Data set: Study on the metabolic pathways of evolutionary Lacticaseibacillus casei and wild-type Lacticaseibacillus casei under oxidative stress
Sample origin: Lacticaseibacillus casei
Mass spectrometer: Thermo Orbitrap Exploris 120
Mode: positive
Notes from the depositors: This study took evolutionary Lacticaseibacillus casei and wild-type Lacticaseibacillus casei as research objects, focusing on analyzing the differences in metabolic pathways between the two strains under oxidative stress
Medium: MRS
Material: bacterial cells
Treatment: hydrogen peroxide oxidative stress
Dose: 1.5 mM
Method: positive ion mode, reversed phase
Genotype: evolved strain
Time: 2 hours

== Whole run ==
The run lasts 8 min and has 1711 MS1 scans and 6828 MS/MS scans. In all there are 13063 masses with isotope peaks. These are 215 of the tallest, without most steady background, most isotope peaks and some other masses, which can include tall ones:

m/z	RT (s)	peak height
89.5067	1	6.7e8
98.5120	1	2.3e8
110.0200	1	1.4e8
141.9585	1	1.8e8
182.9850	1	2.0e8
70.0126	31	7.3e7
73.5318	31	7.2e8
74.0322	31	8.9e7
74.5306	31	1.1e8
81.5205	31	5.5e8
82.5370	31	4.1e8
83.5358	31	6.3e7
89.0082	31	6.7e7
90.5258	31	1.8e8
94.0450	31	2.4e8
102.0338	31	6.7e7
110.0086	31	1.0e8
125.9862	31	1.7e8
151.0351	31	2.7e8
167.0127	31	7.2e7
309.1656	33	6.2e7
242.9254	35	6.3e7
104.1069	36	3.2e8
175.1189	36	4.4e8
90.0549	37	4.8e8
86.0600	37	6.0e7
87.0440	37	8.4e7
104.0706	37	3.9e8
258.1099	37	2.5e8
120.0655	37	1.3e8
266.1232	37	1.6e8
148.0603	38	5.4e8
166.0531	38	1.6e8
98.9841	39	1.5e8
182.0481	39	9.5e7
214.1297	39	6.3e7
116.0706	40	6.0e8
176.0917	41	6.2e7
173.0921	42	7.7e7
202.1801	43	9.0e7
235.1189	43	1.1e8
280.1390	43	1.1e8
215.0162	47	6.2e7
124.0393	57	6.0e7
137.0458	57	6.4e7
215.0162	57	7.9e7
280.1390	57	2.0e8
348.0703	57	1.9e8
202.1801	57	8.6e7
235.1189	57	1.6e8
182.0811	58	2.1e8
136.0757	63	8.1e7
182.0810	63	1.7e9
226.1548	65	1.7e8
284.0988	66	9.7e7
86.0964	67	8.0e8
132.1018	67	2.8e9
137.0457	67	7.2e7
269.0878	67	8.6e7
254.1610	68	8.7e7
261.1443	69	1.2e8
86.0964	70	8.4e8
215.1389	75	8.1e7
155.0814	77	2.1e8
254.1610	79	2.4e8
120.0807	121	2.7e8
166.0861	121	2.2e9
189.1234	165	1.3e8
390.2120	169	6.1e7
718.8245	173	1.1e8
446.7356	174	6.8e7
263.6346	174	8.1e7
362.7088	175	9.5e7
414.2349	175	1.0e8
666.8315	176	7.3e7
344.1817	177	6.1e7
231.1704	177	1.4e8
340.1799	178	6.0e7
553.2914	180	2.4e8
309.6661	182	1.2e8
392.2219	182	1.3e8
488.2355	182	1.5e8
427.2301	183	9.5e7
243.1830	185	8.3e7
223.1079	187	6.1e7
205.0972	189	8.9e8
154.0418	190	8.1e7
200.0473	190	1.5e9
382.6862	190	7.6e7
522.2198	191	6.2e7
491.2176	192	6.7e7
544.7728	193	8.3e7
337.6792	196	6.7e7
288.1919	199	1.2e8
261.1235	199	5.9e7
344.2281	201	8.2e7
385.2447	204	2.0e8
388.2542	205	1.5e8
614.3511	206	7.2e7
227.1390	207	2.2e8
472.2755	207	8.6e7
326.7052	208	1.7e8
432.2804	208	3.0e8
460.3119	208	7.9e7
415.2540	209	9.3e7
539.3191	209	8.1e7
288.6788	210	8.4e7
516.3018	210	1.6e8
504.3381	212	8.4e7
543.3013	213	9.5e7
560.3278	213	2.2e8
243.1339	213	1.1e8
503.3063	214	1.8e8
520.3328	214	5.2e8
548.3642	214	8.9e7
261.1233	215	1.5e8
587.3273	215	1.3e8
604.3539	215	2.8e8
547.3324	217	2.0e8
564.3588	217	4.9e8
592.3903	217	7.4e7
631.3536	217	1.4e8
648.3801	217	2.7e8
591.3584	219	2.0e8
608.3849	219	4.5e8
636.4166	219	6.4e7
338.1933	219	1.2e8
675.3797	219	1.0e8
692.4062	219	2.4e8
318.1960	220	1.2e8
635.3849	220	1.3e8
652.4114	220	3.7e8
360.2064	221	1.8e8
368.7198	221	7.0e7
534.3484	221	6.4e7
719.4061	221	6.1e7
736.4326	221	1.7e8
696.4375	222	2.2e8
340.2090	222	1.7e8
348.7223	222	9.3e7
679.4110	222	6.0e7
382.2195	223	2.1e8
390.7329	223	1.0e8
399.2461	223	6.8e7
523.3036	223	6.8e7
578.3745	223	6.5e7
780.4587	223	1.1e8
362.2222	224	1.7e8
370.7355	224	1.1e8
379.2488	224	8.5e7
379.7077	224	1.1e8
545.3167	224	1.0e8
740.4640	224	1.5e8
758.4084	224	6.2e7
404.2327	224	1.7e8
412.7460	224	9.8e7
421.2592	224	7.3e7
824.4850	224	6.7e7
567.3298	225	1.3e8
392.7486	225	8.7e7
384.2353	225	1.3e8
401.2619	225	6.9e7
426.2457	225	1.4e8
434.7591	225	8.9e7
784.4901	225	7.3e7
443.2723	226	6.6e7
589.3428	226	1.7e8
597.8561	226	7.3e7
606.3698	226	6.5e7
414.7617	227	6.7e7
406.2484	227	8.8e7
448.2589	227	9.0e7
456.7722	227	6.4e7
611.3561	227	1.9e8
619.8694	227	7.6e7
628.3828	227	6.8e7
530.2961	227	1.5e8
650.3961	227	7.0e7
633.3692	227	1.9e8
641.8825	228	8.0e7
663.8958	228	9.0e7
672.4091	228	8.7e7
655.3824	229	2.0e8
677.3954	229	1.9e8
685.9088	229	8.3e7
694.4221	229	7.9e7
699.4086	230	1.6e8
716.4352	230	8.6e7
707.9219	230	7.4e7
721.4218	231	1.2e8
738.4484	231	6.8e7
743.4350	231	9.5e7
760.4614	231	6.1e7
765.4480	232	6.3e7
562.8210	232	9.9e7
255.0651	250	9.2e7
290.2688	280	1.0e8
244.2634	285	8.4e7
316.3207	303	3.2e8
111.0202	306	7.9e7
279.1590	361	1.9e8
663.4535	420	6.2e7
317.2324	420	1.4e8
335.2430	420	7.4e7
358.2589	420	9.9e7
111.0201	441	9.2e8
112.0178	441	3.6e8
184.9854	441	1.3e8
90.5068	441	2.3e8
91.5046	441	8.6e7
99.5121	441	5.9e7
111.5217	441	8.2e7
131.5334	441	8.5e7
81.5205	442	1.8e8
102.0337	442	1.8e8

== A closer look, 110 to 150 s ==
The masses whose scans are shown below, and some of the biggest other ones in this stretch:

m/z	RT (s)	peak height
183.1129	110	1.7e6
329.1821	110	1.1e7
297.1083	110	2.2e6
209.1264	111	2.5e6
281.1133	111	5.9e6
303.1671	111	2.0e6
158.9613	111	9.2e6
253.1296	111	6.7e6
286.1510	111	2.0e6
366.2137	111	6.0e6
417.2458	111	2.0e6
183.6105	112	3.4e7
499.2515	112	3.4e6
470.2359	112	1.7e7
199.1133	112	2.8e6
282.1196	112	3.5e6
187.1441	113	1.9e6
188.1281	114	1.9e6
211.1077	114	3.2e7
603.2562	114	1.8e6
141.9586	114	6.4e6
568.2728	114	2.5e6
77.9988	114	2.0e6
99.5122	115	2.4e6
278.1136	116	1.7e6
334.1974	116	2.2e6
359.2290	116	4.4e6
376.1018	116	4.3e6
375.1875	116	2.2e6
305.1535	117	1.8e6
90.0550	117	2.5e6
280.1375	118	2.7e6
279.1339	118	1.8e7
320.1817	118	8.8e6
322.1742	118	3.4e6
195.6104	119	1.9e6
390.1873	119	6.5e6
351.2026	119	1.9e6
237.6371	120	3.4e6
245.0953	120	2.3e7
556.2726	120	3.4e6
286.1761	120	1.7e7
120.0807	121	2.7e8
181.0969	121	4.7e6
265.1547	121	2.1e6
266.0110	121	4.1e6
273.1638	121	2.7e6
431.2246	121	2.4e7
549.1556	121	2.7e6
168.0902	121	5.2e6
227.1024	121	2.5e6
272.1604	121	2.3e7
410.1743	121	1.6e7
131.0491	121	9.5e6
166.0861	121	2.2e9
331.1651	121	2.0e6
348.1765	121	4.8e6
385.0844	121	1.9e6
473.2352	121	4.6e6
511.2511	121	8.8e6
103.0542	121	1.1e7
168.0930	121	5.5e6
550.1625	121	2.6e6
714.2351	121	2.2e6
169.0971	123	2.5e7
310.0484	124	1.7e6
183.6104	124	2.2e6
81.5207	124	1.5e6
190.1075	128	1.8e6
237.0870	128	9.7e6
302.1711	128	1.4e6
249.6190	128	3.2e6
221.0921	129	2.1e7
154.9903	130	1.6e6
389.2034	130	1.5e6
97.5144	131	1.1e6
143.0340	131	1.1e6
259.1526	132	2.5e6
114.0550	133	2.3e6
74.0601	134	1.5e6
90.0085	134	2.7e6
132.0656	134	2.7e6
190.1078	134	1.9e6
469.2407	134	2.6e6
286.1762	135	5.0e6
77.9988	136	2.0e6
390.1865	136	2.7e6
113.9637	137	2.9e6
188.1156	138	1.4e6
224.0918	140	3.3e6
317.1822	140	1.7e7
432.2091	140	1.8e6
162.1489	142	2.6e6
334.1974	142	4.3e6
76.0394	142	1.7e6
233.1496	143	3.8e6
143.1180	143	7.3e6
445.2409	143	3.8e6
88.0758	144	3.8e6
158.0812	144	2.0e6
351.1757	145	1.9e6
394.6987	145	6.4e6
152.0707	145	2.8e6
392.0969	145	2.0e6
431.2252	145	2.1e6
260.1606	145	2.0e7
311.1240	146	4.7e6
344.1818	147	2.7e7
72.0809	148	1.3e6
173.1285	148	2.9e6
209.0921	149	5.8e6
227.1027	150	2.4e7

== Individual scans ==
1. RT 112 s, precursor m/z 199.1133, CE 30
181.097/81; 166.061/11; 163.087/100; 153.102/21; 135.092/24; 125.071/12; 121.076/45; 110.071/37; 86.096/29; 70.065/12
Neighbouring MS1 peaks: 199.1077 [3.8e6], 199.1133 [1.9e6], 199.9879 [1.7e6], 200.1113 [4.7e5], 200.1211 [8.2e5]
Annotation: Not annotated. The spectrum may be mixed.

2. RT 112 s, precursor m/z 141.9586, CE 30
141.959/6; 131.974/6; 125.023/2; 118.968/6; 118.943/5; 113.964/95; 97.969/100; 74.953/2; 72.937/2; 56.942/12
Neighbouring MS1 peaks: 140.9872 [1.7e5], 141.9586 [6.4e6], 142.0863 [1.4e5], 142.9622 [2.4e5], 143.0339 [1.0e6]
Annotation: Likely inorganic or metal-containing ion. (p = 0.80)

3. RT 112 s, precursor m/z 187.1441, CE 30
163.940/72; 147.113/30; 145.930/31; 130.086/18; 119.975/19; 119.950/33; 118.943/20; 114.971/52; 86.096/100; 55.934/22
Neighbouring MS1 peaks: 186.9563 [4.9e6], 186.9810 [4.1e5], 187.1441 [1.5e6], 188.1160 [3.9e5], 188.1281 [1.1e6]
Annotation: Tentative composition C9H19N2O2+. May be an in-source fragment. Much of the strong signal is not assigned to this ion. The spectrum may be mixed.

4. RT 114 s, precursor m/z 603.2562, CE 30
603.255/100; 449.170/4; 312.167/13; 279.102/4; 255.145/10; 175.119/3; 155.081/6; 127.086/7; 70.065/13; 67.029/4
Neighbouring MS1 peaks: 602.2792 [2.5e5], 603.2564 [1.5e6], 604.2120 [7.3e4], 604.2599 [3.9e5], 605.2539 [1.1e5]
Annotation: Small ions: 155.081 C7H11N2O2+, 127.086 C6H11N2O+, 70.065 C4H8N+, 67.029 C3H3N2+. Commonly read as 70.065 (proline immonium), though other structures fit. Formula candidates: C31H35N6O7+ 0.22.

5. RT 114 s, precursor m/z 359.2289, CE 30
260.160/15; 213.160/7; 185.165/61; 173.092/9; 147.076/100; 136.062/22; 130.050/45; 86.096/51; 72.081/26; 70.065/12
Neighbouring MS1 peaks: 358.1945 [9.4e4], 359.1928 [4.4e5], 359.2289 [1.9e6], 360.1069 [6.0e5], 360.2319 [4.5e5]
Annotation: Likely formula C16H30N4O5 ([M+H]+, ion C16H31N4O5+). (p = 0.97). Likely class: Polypeptides.
Assigned peaks: 70.065 C4H8N+ | 72.081 C4H10N+ | 86.096 C5H12N+ | 130.050 C5H8NO3+ | 147.076 C5H11N2O3+ | 173.092 C7H13N2O3+ | 185.165 C10H21N2O+ | 213.160 C11H21N2O2+ | 260.160 C11H22N3O4+ (loss of C5H9NO)
Candidates for C16H30N4O5 [M+H]+, with the chance of each: Val-Leu-Gln, CC(C)CC(NC(=O)C(N)C(C)C)C(=O)NC(CCC(N)=O)C(=O)O 0.21 | Val-Ile-Gln, CCC(C)C(NC(=O)C(N)C(C)C)C(=O)NC(CCC(N)=O)C(=O)O 0.12 | something else 0.67

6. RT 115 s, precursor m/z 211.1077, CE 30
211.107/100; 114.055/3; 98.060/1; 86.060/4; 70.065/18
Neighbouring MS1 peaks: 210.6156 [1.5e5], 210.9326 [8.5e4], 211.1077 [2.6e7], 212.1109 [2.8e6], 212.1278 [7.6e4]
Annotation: [M+H]+ of C10H14N2O3; a weak lead is Cyclic-Pro-hyp, O=C1C2CC(O)CN2C(=O)C2CCCN12 or something close to it. (p = 0.60). Likely class: Carboxylic acids and derivatives.
Assigned peaks: 70.065 C4H8N+ | 86.060 C4H8NO+ | 98.060 C5H8NO+ | 114.055 C5H8NO2+ (loss of C5H7NO) | 211.107 C10H15N2O3+ precursor

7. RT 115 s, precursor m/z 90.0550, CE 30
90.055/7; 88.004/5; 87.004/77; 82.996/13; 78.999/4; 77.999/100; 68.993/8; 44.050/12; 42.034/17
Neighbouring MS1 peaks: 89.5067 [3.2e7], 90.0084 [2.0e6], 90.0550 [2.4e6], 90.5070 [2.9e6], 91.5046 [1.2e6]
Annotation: The ion is C3H8NO2+. Much of the strong signal is not assigned to this ion. The spectrum may be mixed.

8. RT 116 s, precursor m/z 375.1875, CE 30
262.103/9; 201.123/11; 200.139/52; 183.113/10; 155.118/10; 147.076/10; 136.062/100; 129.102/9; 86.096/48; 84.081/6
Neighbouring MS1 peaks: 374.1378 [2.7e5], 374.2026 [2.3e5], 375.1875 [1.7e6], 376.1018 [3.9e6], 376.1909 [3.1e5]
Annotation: Tentative composition C15H27N4O7+. (p = 0.52).
Assigned peaks: 84.081 C5H10N+ | 86.096 C5H12N+ | 129.102 C6H13N2O+ | 147.076 C5H11N2O3+ | 155.118 C8H15N2O+ | 183.113 C9H15N2O2+ | 200.139 C9H18N3O2+ | 201.123 C9H17N2O3+ | 262.103 C9H16N3O6+

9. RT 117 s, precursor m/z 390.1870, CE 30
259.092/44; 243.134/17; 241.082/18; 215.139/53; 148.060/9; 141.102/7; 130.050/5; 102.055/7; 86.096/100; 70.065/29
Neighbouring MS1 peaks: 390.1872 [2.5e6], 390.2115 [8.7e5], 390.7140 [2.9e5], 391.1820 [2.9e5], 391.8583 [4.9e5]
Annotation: [M+H]+ of C16H27N3O8; a weak lead is Leu-Glu-Glu, CC(C)CC(N)C(=O)NC(CCC(=O)O)C(=O)NC(CCC(=O)O)C(=O)O or something close to it. (p = 0.52). Likely class: Polypeptides.
Assigned peaks: 70.065 C4H8N+ | 86.096 C5H12N+ | 102.055 C4H8NO2+ | 130.050 C5H8NO3+ | 141.102 C7H13N2O+ | 148.060 C5H10NO4+ | 215.139 C10H19N2O3+ | 241.082 C10H13N2O5+ | 243.134 C11H19N2O4+ | 259.092 C10H15N2O6+
Candidates for C16H27N3O8 [M+H]+, with the chance of each: Leu-Glu-Glu, CC(C)CC(N)C(=O)NC(CCC(=O)O)C(=O)NC(CCC(=O)O)C(=O)O 0.40 | Ile-Glu-Glu, CCC(C)C(N)C(=O)NC(CCC(=O)O)C(=O)NC(CCC(=O)O)C(=O)O 0.06 | something else 0.54

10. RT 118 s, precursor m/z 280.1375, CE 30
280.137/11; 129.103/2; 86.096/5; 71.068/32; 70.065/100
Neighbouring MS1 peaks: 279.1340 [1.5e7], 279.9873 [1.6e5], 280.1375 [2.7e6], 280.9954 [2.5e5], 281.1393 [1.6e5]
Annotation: Tentative composition C14H19N2O4+. (p = 0.78) Likely class: Carboxylic acids and derivatives. What was isolated is the M+1 isotope of that ion.

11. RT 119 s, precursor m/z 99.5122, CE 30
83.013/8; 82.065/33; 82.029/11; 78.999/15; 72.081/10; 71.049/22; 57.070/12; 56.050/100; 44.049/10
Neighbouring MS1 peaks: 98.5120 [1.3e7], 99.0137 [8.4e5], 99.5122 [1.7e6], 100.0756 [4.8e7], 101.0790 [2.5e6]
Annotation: Unassigned. The spectrum may be mixed.

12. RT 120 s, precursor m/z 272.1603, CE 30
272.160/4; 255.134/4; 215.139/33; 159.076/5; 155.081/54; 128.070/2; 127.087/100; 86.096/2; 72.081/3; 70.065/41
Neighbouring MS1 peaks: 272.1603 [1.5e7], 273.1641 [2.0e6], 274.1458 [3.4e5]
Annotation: [M+H]+ of C12H21N3O4; a weak lead is Gly-Pro-Val, CC(C)C(NC(=O)C1CCCN1C(=O)CN)C(=O)O or something close to it. (p = 0.68). Likely class: Polypeptides.
Assigned peaks: 70.065 C4H8N+ | 127.087 C6H11N2O+ | 155.081 C7H11N2O2+ | 159.076 C6H11N2O3+ | 215.139 C10H19N2O3+ (loss of C2H3NO) | 272.160 C12H22N3O4+ precursor

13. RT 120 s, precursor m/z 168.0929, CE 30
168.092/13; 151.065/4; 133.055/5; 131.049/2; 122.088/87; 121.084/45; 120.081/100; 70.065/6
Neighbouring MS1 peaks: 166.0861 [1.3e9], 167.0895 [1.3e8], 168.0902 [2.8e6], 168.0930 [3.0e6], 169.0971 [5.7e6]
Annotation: The ion is C9H12NO2+. What was isolated is the M+2 isotope of that ion.

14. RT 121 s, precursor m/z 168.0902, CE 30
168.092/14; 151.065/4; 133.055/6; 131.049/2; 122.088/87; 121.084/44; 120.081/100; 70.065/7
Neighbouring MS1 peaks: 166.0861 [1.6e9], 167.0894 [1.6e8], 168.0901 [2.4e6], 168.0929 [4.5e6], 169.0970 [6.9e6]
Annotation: Small ions: 120.081 C8H10N+. Commonly read as 120.081 (phenylalanine immonium), though other structures fit.

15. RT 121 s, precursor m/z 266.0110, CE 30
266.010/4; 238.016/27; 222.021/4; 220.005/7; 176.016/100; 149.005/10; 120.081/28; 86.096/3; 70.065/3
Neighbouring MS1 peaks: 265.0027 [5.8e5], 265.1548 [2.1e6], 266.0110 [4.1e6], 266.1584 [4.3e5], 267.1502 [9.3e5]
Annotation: Reads as iron adduct ion (FeC10H12NO4+). This scan alone may not settle the call. (p = 0.72)

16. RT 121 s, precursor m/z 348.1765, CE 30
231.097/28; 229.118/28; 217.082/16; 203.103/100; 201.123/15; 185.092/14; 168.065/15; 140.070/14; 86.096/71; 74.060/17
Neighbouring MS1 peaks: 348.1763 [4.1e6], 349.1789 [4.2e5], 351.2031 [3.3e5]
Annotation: Likely formula C14H25N3O7 ([M+H]+, ion C14H26N3O7+). (p = 1.00).
Assigned peaks: 74.060 C3H8NO+ | 86.096 C5H12N+ | 140.070 C7H10NO2+ | 168.065 C8H10NO3+ | 185.092 C8H13N2O3+ | 201.123 C9H17N2O3+ | 203.103 C8H15N2O4+ | 217.082 C8H13N2O5+ | 229.118 C10H17N2O4+ | 231.097 C9H15N2O5+
Candidates for C14H25N3O7 [M+H]+, with the chance of each: Thr-Glu-Val, CC(C)C(NC(=O)C(CCC(=O)O)NC(=O)C(N)C(C)O)C(=O)O 0.16 | Ile-Asp-Thr, CCC(C)C(N)C(=O)NC(CC(=O)O)C(=O)NC(C(=O)O)C(C)O 0.03 | something else 0.81

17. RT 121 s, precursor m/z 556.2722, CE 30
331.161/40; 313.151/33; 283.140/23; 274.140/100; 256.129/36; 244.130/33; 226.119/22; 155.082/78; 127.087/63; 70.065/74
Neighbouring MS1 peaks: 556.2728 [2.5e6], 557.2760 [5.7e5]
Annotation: Tentative composition C23H38N7O9+. (p = 0.59).
Assigned peaks: 70.065 C4H8N+ | 127.087 C6H11N2O+ | 155.082 C7H11N2O2+ | 226.119 C10H16N3O3+ | 256.129 C11H18N3O4+ | 274.140 C11H20N3O5+ | 283.140 C12H19N4O4+ | 313.151 C13H21N4O5+ | 331.161 C13H23N4O6+

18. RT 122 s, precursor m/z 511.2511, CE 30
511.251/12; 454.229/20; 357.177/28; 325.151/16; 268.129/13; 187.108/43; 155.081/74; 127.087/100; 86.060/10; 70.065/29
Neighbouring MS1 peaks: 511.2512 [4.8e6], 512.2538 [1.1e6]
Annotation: [M+H]+ of C22H34N6O8; a weak lead is CC(NC(=O)C1CCCN1C(=O)CNC(=O)C1CC(O)CN1C(=O)C1CCCN1C(=O)CN)C(=O)O or something close to it. (p = 0.65).
Assigned peaks: 70.065 C4H8N+ | 86.060 C4H8NO+ | 127.087 C6H11N2O+ | 155.081 C7H11N2O2+ | 187.108 C8H15N2O3+ | 268.129 C12H18N3O4+ | 325.151 C14H21N4O5+ | 357.177 C15H25N4O6+ | 454.229 C20H32N5O7+ (loss of C2H3NO) | 511.251 C22H35N6O8+ precursor

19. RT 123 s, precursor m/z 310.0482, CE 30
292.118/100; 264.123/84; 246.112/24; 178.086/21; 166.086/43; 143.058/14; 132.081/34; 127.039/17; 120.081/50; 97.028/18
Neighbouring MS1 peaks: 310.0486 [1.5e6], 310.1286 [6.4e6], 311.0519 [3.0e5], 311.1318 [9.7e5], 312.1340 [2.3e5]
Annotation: Small ions: 166.086 C9H12NO2+, 132.081 C9H10N+, 127.039 C6H7O3+, 120.081 C8H10N+, 97.028 C5H5O2+. Commonly read as 120.081 (phenylalanine immonium), though other structures fit. The spectrum may be mixed.

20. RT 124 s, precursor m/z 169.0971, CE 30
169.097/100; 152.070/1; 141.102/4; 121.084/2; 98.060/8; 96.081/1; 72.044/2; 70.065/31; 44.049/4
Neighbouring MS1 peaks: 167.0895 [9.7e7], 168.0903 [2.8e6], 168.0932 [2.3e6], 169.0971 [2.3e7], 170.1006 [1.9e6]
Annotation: Likely Cyclo(-Ala-Pro), CC1N=C(O)C2CCCN2C1=O (C8H12N2O2, [M+H]+). (p = 0.70). Likely class: Carboxylic acids and derivatives.
Assigned peaks: 44.049 C2H6N+ | 70.065 C4H8N+ pyrrolinium (proline/pyrrolidine immonium) | 72.044 C3H6NO+ (loss of C5H7NO) | 98.060 C5H8NO+ (loss of C3H5NO) | 141.102 C7H13N2O+ (loss of CO) | 169.097 C8H13N2O2+ precursor
Candidates for C8H12N2O2 [M+H]+, with the chance of each: Cyclo(-Ala-Pro), CC1N=C(O)C2CCCN2C1=O 0.70 | something else 0.30

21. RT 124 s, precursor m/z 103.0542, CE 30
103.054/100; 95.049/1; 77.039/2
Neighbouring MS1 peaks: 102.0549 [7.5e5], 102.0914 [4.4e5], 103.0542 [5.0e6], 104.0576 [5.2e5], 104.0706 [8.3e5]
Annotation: The ion is C8H7+. (p = 1.00).
Assigned peaks: 77.039 C6H5+ (loss of C2H2) | 103.054 C8H7+ precursor

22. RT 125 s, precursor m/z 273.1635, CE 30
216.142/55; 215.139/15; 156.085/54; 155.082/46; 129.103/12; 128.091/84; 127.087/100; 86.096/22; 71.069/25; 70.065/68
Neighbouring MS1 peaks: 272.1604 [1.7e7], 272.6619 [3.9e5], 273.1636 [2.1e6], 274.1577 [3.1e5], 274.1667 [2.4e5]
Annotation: [M+H]+ of C12H21N3O4; a weak lead is Gly-Pro-Val, CC(C)C(NC(=O)C1CCCN1C(=O)CN)C(=O)O or something close to it. (p = 0.61) Likely class: Polypeptides. What was isolated is the M+1 isotope of that ion.

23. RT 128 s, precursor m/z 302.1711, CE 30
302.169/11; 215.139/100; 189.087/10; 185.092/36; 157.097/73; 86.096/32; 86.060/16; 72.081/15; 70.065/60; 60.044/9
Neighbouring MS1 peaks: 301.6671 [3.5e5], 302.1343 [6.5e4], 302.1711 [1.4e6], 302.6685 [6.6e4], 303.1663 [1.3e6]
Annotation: [M+H]+ of C13H23N3O5; a weak lead is Ser-Pro-Val, CC(C)C(NC(=O)C1CCCN1C(=O)C(N)CO)C(=O)O or something close to it. (p = 0.70). Likely class: Carboxylic acids and derivatives.
Assigned peaks: 60.044 C2H6NO+ | 70.065 C4H8N+ | 72.081 C4H10N+ | 86.060 C4H8NO+ | 86.096 C5H12N+ | 157.097 C7H13N2O2+ | 185.092 C8H13N2O3+ | 189.087 C7H13N2O4+ | 215.139 C10H19N2O3+ (loss of C3H5NO2) | 302.169 C13H24N3O5+ precursor

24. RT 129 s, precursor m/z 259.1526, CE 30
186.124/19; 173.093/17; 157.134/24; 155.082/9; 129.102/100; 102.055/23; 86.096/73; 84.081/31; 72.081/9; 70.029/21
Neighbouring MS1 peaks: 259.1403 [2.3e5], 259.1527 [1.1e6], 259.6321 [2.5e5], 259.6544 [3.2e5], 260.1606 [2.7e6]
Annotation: Small ions: 129.102 C6H13N2O+, 86.096 C5H12N+, 84.081 C5H10N+, 72.081 C4H10N+, 70.029 C3H4NO+. Commonly read as 86.096 (leucine or isoleucine immonium), 84.081 (lysine or pipecolate immonium), though other structures fit.

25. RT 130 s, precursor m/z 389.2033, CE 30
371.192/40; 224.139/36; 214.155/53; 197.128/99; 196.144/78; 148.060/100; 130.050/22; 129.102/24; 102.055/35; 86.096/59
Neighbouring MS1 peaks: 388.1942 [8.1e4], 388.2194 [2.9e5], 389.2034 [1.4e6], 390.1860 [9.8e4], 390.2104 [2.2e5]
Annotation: [M+H]+ of C16H28N4O7; a weak lead is Gln-Leu-Glu, CC(C)CC(NC(=O)C(N)CCC(N)=O)C(=O)NC(CCC(=O)O)C(=O)O or something close to it. (p = 0.52).
Assigned peaks: 86.096 C5H12N+ | 102.055 C4H8NO2+ | 129.102 C6H13N2O+ | 130.050 C5H8NO3+ | 148.060 C5H10NO4+ | 196.144 C10H18N3O+ | 197.128 C10H17N2O2+ | 214.155 C10H20N3O2+ | 224.139 C11H18N3O2+ | 371.192 C16H27N4O6+ (loss of H2O)
Candidates for C16H28N4O7 [M+H]+, with the chance of each: Gln-Leu-Glu, CC(C)CC(NC(=O)C(N)CCC(N)=O)C(=O)NC(CCC(=O)O)C(=O)O 0.41 | Gln-Ile-Glu, CCC(C)C(NC(=O)C(N)CCC(N)=O)C(=O)NC(CCC(=O)O)C(=O)O 0.04 | something else 0.55

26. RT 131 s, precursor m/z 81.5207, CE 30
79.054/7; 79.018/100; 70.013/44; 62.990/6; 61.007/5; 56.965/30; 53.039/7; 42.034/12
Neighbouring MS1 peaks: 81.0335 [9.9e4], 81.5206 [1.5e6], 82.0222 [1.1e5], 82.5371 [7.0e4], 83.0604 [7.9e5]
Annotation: No confident match or formula.

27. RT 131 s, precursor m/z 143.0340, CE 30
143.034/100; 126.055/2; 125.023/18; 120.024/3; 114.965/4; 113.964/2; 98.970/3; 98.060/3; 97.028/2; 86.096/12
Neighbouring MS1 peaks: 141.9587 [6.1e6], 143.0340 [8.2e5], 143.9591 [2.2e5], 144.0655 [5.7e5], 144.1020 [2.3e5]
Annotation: Precursor loses H2O to 125.023, CH2O2 to 97.028. Small ions: 125.023 C6H5O3+, 97.028 C5H5O2+.

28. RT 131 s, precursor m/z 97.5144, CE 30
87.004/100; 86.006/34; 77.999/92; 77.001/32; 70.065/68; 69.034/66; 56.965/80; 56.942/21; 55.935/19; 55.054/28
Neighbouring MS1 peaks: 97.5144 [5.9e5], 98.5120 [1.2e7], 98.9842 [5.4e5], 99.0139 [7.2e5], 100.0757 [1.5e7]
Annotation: Unknown. The spectrum may be mixed.

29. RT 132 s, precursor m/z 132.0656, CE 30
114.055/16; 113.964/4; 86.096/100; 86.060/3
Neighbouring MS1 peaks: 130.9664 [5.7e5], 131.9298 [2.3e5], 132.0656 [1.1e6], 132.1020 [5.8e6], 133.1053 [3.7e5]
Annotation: Likely formula C5H9NO3 ([M+H]+, ion C5H10NO3+). Much of the strong signal is not assigned to this ion. The spectrum may be mixed.

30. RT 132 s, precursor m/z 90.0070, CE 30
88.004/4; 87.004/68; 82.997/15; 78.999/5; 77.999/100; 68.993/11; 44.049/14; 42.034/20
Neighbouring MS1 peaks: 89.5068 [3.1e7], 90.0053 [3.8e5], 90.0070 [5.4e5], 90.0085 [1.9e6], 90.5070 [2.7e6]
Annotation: No confident match or formula. The spectrum may be mixed.

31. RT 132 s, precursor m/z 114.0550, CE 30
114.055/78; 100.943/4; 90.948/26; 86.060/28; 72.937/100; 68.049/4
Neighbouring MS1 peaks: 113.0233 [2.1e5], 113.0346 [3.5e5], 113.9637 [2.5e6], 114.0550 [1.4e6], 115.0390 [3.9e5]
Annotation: Tentative composition C5H8NO2+. May be an in-source fragment. The spectrum may be mixed.

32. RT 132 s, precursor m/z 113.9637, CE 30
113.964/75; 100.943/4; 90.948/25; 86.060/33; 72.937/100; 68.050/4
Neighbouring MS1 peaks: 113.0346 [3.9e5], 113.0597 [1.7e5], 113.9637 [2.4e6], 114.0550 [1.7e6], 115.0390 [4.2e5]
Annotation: Reads as iron adduct ion (FeC2H4NO+). (p = 0.97)

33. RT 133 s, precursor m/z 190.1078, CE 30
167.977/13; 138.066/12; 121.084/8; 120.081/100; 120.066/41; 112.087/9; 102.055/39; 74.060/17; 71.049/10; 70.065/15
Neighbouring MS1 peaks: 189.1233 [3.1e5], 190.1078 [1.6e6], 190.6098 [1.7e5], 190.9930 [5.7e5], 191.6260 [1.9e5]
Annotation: Tentative composition C8H16NO4+.

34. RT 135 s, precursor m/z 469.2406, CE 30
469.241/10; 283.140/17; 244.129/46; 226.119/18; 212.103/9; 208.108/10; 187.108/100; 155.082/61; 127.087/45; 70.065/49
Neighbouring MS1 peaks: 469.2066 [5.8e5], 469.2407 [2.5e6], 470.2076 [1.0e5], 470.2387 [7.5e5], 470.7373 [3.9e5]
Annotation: [M+H]+ of C20H32N6O7; a weak lead is CC(NC(=O)C1CCCN1C(=O)CNC(=O)C(C)NC(=O)C1CCCN1C(=O)CN)C(=O)O or something close to it. (p = 0.67). Likely class: Polypeptides.
Assigned peaks: 70.065 C4H8N+ | 127.087 C6H11N2O+ | 155.082 C7H11N2O2+ | 187.108 C8H15N2O3+ | 208.108 C10H14N3O2+ | 212.103 C9H14N3O3+ | 226.119 C10H16N3O3+ | 244.129 C10H18N3O4+ | 283.140 C12H19N4O4+ | 469.241 C20H33N6O7+ precursor

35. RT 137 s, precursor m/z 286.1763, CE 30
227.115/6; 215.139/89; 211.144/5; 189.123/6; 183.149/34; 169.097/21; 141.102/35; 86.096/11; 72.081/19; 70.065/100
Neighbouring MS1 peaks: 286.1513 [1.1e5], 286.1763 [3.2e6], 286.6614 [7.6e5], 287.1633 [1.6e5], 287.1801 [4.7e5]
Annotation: [M+H]+ of C13H23N3O4; a weak lead is Ala-Pro-Val, CC(N)C(=O)N1CCCC1C(=O)NC(C(=O)O)C(C)C or something close to it. (p = 0.64).
Assigned peaks: 70.065 C4H8N+ | 72.081 C4H10N+ | 86.096 C5H12N+ | 141.102 C7H13N2O+ | 169.097 C8H13N2O2+ | 183.149 C10H19N2O+ | 189.123 C8H17N2O3+ (loss of C5H7NO) | 211.144 C11H19N2O2+ (loss of C2H5NO2) | 215.139 C10H19N2O3+ (loss of C3H5NO)

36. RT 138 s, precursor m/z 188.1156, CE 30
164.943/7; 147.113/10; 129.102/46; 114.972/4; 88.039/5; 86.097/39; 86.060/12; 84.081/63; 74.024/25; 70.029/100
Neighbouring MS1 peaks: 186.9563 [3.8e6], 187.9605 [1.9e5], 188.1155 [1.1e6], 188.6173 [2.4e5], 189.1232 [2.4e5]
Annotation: Small ions: 147.113 C6H15N2O2+, 129.102 C6H13N2O+, 86.097 C5H12N+, 84.081 C5H10N+. Commonly read as 86.097 (leucine or isoleucine immonium), 84.081 (lysine or pipecolate immonium), though other structures fit.

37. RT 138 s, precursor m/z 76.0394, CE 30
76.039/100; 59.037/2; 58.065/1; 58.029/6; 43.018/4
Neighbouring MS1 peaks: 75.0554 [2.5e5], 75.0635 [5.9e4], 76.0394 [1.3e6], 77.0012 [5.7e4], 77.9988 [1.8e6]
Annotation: [M+H]+ of C2H5NO2; best candidate, uncertain: Acetohydroxamic acid, CC(=O)NO. (p = 0.54). Likely class: Carboxylic acids and derivatives.
Assigned peaks: 58.029 C2H4NO+ (loss of H2O) | 76.039 C2H6NO2+ precursor
Candidates for C2H5NO2 [M+H]+, with the chance of each: Acetohydroxamic acid, CC(=O)NO 0.54 | Glycine, NCC(=O)O 0.06 | something else 0.40

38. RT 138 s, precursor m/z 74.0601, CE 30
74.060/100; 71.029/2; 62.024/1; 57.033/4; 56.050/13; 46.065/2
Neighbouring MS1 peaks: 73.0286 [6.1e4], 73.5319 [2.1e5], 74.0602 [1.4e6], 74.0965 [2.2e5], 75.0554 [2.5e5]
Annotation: Likely formula C3H7NO ([M+H]+, ion C3H8NO+). (p = 0.96).
Assigned peaks: 46.065 C2H8N+ (loss of CO) | 56.050 C3H6N+ (loss of H2O) | 57.033 C3H5O+ (loss of NH3) | 74.060 C3H8NO+ precursor
Candidates for C3H7NO [M+H]+, with the chance of each: Aminoacetone, CC(=O)CN 0.35 | Propanamide, CCC(N)=O 0.04 | 3-Aminopropanal, NCCC=O 0.03 | something else 0.58

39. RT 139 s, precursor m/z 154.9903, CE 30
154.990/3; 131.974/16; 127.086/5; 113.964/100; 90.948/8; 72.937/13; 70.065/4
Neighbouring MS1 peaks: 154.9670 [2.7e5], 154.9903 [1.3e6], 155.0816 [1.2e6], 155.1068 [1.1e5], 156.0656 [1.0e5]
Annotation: Likely inorganic or metal-containing ion. (p = 0.80) The spectrum may be mixed.

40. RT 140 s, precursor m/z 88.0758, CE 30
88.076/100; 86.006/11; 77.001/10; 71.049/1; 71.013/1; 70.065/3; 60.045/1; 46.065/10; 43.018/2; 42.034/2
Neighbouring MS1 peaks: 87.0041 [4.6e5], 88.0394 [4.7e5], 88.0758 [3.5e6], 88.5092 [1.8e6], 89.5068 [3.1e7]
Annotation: The ion is C4H10NO+. May be an in-source fragment.

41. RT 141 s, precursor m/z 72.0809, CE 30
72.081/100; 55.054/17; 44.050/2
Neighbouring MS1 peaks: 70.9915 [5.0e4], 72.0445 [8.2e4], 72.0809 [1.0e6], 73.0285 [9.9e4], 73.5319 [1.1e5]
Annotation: The ion is C4H10N+. May be an in-source fragment. (p = 1.00).
Assigned peaks: 44.050 C2H6N+ (loss of C2H4) | 55.054 C4H7+ (loss of NH3) | 72.081 C4H10N+ precursor

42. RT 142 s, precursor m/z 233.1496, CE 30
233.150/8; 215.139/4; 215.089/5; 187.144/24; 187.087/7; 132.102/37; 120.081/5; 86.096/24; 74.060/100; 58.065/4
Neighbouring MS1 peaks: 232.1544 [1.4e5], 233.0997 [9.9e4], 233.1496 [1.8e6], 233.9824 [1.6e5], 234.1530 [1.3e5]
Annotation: Likely formula C10H20N2O4 ([M+H]+, ion C10H21N2O4+). (p = 0.97). Likely class: Carboxylic acids and derivatives.
Assigned peaks: 58.065 C3H8N+ | 74.060 C3H8NO+ | 86.096 C5H12N+ | 120.081 C8H10N+ | 132.102 C6H14NO2+ | 187.144 C9H19N2O2+ (loss of CH2O2) | 215.139 C10H19N2O3+ (loss of H2O) | 233.150 C10H21N2O4+ precursor

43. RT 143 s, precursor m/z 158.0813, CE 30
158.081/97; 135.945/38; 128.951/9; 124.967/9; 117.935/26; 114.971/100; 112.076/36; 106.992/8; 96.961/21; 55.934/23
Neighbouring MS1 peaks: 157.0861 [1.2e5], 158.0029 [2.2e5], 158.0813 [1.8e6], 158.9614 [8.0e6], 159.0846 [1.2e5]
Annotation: Tentative composition C7H12NO3+. This spectrum alone may not be enough to confirm it. Much of the strong signal is not assigned to this ion.

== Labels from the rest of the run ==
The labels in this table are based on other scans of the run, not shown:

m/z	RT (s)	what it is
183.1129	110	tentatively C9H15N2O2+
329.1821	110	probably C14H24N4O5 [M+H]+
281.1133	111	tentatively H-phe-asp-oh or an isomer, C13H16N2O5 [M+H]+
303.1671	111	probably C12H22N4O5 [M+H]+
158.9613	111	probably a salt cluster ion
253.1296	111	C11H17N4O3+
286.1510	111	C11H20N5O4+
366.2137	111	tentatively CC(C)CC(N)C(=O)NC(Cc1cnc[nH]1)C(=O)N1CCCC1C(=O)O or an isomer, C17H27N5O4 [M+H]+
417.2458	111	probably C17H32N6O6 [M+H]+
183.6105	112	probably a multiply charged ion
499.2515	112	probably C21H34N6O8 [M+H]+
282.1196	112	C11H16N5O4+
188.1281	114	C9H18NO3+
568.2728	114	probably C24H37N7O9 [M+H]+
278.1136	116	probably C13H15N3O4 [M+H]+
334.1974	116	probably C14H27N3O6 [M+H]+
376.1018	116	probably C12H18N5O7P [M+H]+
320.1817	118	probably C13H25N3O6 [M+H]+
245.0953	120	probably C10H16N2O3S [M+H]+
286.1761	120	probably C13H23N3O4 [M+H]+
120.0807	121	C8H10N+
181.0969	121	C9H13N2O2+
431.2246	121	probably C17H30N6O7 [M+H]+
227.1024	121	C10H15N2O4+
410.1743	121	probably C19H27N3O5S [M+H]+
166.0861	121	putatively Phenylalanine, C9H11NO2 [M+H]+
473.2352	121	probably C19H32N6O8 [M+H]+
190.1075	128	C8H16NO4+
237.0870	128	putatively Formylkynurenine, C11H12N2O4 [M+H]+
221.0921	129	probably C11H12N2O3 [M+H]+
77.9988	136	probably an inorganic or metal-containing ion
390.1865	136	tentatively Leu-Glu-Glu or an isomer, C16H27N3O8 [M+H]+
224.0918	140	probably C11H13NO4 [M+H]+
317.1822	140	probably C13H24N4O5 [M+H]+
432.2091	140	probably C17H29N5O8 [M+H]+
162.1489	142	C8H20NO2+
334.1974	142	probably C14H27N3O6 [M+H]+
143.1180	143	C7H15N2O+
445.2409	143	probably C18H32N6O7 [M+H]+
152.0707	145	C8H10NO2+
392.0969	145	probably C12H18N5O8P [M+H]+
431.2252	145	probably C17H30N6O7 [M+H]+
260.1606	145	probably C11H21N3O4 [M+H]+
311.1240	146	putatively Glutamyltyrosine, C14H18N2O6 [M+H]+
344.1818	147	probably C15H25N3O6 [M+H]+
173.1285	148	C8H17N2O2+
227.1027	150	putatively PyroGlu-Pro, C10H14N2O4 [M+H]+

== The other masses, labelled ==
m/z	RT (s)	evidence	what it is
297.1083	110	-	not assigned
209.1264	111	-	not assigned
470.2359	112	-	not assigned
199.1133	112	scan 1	not assigned
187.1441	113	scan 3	tentatively C9H19N2O2+ (the spectrum may be mixed)
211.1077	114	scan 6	tentatively Cyclic-Pro-hyp or an isomer, C10H14N2O3 [M+H]+
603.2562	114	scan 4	not assigned
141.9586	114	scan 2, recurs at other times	probably an inorganic or metal-containing ion (perhaps background, or a peak's tail)
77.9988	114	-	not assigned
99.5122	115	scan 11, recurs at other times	not assigned (perhaps background, or a peak's tail)
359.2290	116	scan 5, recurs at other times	probably C16H30N4O5 [M+H]+ (perhaps background, or a peak's tail)
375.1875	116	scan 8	tentatively C15H27N4O7+
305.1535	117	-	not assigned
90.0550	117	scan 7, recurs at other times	probably C3H8NO2+ (the spectrum may be mixed) (perhaps background, or a peak's tail)
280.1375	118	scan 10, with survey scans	probably an isotope peak of 279.1339
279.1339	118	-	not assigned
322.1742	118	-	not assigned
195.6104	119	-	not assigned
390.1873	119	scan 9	tentatively Leu-Glu-Glu or an isomer, C16H27N3O8 [M+H]+
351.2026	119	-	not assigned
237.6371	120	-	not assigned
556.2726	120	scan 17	tentatively C23H38N7O9+
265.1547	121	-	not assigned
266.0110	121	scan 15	probably an iron adduct ion
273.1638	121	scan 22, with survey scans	probably an isotope peak of 272.1604
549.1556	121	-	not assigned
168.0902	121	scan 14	not assigned
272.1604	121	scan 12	tentatively Gly-Pro-Val or an isomer, C12H21N3O4 [M+H]+
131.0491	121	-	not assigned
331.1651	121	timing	probably [2M+H]+ of the molecule that gives 166.0861 (putatively Phenylalanine)
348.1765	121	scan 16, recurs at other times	probably C14H25N3O7 [M+H]+ (perhaps background, or a peak's tail)
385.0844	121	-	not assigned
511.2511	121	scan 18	tentatively CC(NC(=O)C1CCCN1C(=O)CNC(=O)C1CC(O)CN1C(=O)C1CCCN1C(=O)CN)C(=O)O or an isomer, C22H34N6O8 [M+H]+
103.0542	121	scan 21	C8H7+
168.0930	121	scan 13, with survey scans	probably an isotope peak of 166.0861
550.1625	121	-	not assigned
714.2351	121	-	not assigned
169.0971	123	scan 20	likely Cyclo(-Ala-Pro), C8H12N2O2 [M+H]+
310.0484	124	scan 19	not assigned
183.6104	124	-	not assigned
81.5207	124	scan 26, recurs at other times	not assigned (perhaps background, or a peak's tail)
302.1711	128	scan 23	tentatively Ser-Pro-Val or an isomer, C13H23N3O5 [M+H]+
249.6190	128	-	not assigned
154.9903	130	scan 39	probably an inorganic or metal-containing ion
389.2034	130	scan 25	tentatively Gln-Leu-Glu or an isomer, C16H28N4O7 [M+H]+
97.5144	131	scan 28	not assigned
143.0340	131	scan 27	not assigned
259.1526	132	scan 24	not assigned
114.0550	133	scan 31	tentatively C5H8NO2+ (the spectrum may be mixed)
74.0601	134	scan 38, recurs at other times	probably C3H7NO [M+H]+ (perhaps background, or a peak's tail)
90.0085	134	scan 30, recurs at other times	not assigned (perhaps background, or a peak's tail)
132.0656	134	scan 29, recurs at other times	probably C5H9NO3 [M+H]+ (the spectrum may be mixed) (perhaps background, or a peak's tail)
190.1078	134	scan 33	tentatively C8H16NO4+
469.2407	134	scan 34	tentatively CC(NC(=O)C1CCCN1C(=O)CNC(=O)C(C)NC(=O)C1CCCN1C(=O)CN)C(=O)O or an isomer, C20H32N6O7 [M+H]+
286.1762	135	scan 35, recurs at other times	tentatively Ala-Pro-Val or an isomer, C13H23N3O4 [M+H]+ (perhaps background, or a peak's tail)
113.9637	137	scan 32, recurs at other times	probably an iron adduct ion (perhaps background, or a peak's tail)
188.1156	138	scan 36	not assigned
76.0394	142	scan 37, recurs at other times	tentatively Acetohydroxamic acid, C2H5NO2 [M+H]+ (perhaps background, or a peak's tail)
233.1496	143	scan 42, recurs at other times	probably C10H20N2O4 [M+H]+ (perhaps background, or a peak's tail)
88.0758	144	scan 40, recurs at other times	probably C4H10NO+ (perhaps background, or a peak's tail)
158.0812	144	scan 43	tentatively C7H12NO3+ (the spectrum may be mixed)
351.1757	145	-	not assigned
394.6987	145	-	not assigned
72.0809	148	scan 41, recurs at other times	C4H10N+ (perhaps background, or a peak's tail)
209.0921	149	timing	probably [M+H-H2O]+ of the molecule that gives 227.1027 (putatively PyroGlu-Pro)

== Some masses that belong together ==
- At 121 s, 2 masses probably come from one molecule, putatively Phenylalanine (C9H11NO2): 166.0861 [M+H]+ and 331.1651 [2M+H]+.
- At 150 s, 2 masses probably come from one molecule, putatively PyroGlu-Pro (C10H14N2O4): 227.1027 [M+H]+ and 209.0921 [M+H-H2O]+.